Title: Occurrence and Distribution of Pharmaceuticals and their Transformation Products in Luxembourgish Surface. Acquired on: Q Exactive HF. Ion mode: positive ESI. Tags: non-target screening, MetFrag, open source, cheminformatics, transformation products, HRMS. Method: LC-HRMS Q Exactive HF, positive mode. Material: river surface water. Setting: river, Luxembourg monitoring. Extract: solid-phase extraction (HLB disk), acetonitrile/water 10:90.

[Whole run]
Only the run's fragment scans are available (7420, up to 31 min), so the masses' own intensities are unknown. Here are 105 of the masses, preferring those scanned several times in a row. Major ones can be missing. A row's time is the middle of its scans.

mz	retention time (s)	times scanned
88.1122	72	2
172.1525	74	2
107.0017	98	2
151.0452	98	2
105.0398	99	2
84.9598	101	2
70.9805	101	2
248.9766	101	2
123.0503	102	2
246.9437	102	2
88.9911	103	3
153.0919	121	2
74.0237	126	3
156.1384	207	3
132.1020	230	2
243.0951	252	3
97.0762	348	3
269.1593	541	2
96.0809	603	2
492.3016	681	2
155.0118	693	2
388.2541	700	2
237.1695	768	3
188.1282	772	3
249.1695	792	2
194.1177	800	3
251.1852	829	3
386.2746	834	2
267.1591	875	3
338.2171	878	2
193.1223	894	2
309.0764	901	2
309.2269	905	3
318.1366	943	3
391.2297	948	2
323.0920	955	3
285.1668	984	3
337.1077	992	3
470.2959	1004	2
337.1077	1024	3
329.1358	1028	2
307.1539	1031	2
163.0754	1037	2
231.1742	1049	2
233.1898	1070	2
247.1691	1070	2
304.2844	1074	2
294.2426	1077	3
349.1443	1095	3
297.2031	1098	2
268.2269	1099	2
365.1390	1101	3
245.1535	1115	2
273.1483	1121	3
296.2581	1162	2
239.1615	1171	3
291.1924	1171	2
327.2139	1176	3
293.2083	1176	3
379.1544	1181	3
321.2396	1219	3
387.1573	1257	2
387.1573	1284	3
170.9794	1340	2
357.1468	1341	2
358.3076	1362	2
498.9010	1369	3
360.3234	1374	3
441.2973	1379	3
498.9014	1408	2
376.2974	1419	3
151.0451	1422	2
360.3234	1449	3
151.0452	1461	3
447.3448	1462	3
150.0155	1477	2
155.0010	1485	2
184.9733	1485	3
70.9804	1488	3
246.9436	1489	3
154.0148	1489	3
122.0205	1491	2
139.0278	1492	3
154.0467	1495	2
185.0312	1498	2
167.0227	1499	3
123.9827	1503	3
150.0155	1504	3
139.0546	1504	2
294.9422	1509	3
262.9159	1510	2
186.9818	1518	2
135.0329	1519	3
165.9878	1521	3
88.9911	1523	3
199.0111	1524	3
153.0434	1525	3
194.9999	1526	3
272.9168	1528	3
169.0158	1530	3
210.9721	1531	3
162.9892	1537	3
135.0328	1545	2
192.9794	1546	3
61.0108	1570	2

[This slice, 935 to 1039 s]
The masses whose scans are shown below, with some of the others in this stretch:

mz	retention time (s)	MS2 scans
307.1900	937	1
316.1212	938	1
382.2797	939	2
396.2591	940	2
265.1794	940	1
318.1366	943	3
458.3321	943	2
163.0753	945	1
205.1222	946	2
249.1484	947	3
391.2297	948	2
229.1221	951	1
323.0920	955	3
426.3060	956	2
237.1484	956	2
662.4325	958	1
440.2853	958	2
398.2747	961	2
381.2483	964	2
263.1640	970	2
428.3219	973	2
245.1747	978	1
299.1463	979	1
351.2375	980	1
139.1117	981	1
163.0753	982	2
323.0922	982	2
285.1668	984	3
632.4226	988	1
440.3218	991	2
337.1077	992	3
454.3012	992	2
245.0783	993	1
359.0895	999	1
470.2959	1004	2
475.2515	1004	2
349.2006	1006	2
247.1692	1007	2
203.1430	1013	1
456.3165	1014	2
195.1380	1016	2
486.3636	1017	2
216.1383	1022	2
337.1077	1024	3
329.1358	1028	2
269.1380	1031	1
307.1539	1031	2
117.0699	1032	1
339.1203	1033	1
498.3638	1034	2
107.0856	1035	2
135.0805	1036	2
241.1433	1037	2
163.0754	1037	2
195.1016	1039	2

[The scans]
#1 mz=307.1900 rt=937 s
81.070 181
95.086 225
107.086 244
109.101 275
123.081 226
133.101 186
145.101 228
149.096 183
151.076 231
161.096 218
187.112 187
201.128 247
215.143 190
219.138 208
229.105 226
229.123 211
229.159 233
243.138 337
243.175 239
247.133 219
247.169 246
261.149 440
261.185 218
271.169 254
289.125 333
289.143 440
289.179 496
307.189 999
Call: Fragments: 289.179 C18H25O3+, 261.149 C16H21O3+, 243.138 C16H19O2+, 109.101 C8H13+. Composition C18H27O4+; not identified further. Estimated probability 0.99.

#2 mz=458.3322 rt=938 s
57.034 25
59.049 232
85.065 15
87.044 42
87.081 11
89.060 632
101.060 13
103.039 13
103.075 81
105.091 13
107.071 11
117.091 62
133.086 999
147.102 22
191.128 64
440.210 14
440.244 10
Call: Assigned product ions: 133.086 C6H13O3+, 89.060 C4H9O2+. Likely formula C21H44O9 ([M+NH4]+, ion C21H48NO9+). Estimated probability 0.97. Class: Organooxygen compounds.
Possible structures for C21H44O9 [M+NH4]+ (probability): CC(CO)OCC(C)OCC(C)OCC(C)OCC(C)OCCOCCOCCO (in silico) (0.09); CC(O)COC(C)COC(C)COC(C)COC(C)COCCOCCOCCO (in silico) (0.04); other (0.87)

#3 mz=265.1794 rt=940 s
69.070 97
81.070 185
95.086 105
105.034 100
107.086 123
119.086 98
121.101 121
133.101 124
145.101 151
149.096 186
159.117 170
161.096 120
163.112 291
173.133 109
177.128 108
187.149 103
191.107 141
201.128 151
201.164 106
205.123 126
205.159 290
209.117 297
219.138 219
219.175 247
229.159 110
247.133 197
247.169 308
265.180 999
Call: Assigned product ions: 247.169 C16H23O2+, 209.117 C12H17O3+. Composition C16H25O3+; not identified further. Estimated probability 1.00.

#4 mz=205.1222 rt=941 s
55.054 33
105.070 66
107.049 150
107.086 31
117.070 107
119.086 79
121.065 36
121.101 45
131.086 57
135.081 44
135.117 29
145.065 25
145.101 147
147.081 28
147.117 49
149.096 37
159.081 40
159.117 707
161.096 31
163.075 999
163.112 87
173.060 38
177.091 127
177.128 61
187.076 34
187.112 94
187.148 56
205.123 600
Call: Fragment formulas: 163.075 C10H11O2+, 159.117 C12H15+, 145.101 C11H13+, 107.049 C7H7O+. Composition C13H17O2+; not identified further. Estimated probability 1.00.

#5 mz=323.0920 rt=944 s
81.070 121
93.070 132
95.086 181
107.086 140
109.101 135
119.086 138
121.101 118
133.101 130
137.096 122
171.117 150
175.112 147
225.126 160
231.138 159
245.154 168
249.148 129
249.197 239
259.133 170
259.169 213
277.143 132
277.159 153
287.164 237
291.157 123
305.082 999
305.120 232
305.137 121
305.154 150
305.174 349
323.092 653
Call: Mass differences fit H2O to 305.082. By mass alone: 119.086 C9H11+, 109.101 C8H13+, 107.086 C8H11+, 95.086 C7H11+, 93.070 C7H9+.

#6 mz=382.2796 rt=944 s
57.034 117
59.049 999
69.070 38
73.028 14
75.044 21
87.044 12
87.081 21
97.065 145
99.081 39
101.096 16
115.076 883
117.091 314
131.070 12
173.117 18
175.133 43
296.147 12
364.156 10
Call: Fragments: 117.091 C6H13O2+, 115.076 C6H11O2+, 97.065 C6H9O+, 59.049 C3H7O+. Likely formula C18H36O7 ([M+NH4]+, ion C18H40NO7+). Estimated probability 0.98. Class: Organooxygen compounds.

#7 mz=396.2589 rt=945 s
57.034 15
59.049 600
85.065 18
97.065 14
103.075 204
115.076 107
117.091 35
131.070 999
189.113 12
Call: Fragments: 131.070 C6H11O3+, 103.075 C5H11O2+, 59.049 C3H7O+. Likely formula C18H34O8 ([M+NH4]+, ion C18H38NO8+). Estimated probability 0.93.

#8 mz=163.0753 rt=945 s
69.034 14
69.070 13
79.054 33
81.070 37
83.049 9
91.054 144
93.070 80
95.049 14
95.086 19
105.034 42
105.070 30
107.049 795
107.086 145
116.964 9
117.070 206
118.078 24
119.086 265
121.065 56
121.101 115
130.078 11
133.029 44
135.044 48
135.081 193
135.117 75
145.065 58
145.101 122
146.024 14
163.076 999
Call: Fragment formulas: 119.086 C9H11+, 107.049 C7H7O+. Composition C10H11O2+; not identified further. Estimated probability 1.00.

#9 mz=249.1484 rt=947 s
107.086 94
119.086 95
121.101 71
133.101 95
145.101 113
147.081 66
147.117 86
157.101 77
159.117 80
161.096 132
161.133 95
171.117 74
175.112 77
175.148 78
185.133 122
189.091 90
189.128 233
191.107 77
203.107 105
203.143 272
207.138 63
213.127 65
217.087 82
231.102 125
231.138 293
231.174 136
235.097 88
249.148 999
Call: Assigned ions: 231.138 C15H19O2+, 203.143 C14H19O+, 189.128 C13H17O+. Likely formula C15H20O3 ([M+H]+, ion C15H21O3+). Estimated probability 0.96. Class: Prenol lipids.

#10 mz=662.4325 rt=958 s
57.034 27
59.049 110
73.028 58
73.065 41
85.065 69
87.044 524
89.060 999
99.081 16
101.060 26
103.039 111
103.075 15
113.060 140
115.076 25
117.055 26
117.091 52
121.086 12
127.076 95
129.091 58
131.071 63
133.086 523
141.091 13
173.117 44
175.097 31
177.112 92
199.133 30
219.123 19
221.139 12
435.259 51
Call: Assigned ions: 89.060 C4H9O2+, 87.044 C4H7O2+. Likely formula C30H60O14 ([M+NH4]+, ion C30H64NO14+). Estimated probability 0.86.
Possible structures for C30H60O14 [M+NH4]+ (probability): C=CCOCCOCCOCCOCCOCCOCCOCCOCCOCCOCCOCCOCCOCCOC (0.18); COCCOCCOCCOCCOCCOCCOCCOCCOCCOCCOCCOCCC(=O)OC(C)(C)C (0.04); CCOC(=O)CCOCCOCCOCCOCCOCCOCCOCCOCCOCCOCCOCCOC(C)C (0.03); other (0.75)

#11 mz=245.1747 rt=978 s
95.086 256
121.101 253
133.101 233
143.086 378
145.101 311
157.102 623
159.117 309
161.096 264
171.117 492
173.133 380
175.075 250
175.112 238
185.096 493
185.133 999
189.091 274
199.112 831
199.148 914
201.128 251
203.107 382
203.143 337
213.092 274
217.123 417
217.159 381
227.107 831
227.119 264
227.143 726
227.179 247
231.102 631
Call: Ion formula probably C13H25O4+. The call may need more than this one scan.

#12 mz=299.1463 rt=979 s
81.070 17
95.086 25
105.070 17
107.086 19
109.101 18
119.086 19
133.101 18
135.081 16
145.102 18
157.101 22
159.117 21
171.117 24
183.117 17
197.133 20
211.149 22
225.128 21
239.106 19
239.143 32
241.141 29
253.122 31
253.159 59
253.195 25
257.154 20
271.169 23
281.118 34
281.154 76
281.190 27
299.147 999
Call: By mass alone: 171.117 C13H15+, 159.117 C12H15+, 157.101 C12H13+, 107.086 C8H11+, 95.086 C7H11+.

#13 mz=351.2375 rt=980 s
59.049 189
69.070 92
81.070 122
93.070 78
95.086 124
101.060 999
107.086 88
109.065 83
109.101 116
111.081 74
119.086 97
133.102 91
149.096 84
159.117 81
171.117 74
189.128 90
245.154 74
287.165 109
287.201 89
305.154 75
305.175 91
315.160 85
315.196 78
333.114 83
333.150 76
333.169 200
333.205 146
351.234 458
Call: Tentative formulas, best first: C17H35O7+, score 0.22. By mass alone: 109.101 C8H13+, 101.060 C5H9O2+, 95.086 C7H11+, 81.070 C6H9+, 59.049 C3H7O+.

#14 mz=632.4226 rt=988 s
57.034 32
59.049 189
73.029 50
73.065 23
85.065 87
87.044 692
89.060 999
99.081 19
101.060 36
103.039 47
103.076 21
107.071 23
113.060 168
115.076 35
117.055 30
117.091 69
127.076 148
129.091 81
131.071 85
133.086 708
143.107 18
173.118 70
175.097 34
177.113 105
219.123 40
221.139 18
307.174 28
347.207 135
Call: Assigned ions: 133.086 C6H13O3+, 127.076 C7H11O2+, 113.060 C6H9O2+, 89.060 C4H9O2+, 87.044 C4H7O2+, 59.049 C3H7O+. Likely formula C29H58O13 ([M+NH4]+, ion C29H62NO13+). Estimated probability 0.90.
Possible structures for C29H58O13 [M+NH4]+ (probability): C=CCOCCOCCOCCOCCOCCOCCOCCOCCOCCOCCOCCOCCOCC (0.23); other (0.77)

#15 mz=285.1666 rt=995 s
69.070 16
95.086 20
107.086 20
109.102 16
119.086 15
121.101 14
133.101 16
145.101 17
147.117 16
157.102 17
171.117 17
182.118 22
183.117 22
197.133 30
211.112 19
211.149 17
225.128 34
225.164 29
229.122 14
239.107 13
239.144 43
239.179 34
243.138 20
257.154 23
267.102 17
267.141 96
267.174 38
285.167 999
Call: Likely calcium adduct ion: CaC13H29N2S+. Estimated probability 0.51.

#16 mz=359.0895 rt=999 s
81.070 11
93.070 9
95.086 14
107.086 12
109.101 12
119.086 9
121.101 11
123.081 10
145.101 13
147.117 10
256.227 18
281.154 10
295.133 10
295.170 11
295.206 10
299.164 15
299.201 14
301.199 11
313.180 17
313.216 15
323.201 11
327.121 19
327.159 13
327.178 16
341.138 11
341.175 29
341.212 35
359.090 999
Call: By mass alone: 145.101 C11H13+, 109.101 C8H13+, 107.086 C8H11+, 95.086 C7H11+, 81.070 C6H9+.

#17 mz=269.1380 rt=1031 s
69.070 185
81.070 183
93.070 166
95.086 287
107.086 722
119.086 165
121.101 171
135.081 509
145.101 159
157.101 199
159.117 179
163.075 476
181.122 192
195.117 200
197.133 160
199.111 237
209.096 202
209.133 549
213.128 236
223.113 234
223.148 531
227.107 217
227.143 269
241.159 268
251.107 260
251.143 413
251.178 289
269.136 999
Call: Ion formula probably C14H21O5+. This scan alone may not settle the call.

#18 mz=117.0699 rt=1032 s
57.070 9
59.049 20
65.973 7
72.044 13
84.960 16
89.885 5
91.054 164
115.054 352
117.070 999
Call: Composition C9H9+; not identified further.

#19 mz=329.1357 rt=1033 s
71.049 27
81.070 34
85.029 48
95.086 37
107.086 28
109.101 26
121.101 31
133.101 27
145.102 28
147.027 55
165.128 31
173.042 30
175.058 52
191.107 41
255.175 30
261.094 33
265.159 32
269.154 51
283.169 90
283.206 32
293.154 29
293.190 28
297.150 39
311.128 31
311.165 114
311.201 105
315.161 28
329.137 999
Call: Ion formula probably C17H22NaO5+. Another ion of the same compound would help confirm this. Estimated probability 0.84.

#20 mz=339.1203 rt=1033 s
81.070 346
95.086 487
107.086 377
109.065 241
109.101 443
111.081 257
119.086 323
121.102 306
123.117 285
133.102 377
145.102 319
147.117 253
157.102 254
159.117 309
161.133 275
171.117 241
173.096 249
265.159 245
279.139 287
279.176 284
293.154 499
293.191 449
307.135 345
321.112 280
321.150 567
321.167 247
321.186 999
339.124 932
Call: By mass alone: 133.102 C10H13+, 109.101 C8H13+, 107.086 C8H11+, 95.086 C7H11+, 81.070 C6H9+.

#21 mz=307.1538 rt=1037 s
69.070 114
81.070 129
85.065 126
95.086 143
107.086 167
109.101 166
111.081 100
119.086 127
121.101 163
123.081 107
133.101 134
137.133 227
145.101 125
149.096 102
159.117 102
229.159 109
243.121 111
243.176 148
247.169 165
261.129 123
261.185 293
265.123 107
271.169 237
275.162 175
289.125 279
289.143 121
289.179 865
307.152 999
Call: Mass differences fit H2O to 289.143, C6H10O5 to 145.101. By mass alone: 137.133 C10H17+, 121.101 C9H13+, 109.101 C8H13+, 107.086 C8H11+, 95.086 C7H11+.

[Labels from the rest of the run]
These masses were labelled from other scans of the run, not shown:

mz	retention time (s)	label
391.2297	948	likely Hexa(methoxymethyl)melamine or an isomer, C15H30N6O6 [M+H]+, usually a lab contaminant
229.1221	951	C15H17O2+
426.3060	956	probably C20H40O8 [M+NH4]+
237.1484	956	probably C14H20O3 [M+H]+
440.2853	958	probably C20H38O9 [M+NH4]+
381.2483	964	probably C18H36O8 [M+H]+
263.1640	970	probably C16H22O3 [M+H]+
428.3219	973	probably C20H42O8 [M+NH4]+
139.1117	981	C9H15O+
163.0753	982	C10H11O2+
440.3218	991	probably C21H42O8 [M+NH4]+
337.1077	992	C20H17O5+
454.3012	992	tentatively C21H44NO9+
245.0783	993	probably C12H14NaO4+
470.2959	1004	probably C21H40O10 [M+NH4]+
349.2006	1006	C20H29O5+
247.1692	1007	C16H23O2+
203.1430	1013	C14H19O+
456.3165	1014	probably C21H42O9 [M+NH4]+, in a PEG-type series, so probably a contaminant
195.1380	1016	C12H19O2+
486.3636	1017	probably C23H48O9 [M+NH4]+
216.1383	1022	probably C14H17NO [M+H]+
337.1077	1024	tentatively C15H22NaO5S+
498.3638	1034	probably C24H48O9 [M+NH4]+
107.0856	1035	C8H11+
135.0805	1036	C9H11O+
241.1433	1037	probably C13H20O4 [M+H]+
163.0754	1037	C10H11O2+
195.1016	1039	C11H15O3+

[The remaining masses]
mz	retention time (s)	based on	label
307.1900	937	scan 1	C18H27O4+
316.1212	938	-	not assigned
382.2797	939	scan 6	probably C18H36O7 [M+NH4]+
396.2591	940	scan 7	probably C18H34O8 [M+NH4]+
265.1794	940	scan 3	C16H25O3+
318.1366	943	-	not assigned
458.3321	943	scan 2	probably C21H44O9 [M+NH4]+, in a PEG-type series, so probably a contaminant
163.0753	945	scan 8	C10H11O2+
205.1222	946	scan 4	C13H17O2+
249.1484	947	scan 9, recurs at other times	probably C15H20O3 [M+H]+ (perhaps background, or a peak's tail)
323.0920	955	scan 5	not assigned
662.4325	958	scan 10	probably C30H60O14 [M+NH4]+
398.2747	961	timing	probably [M+NH4]+ of the molecule that gives 381.2483 (C18H36O8)
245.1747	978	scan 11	tentatively C13H25O4+
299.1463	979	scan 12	not assigned
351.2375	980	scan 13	not assigned
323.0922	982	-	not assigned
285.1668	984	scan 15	probably a calcium adduct ion
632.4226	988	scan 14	probably C29H58O13 [M+NH4]+, in a PEG-type series, so probably a contaminant
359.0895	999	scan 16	not assigned
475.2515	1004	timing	probably [M+Na]+ of the molecule that gives 470.2959 (C21H40O10)
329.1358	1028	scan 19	tentatively C17H22NaO5+
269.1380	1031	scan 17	tentatively C14H21O5+
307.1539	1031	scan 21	not assigned
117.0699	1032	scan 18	probably C9H9+
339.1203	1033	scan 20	not assigned

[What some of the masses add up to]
- At 964 s, 2 masses probably come from one molecule, C18H36O8: 381.2483 [M+H]+ and 398.2747 [M+NH4]+.
- At 1004 s, 2 masses probably come from one molecule, C21H40O10: 470.2959 [M+NH4]+ and 475.2515 [M+Na]+.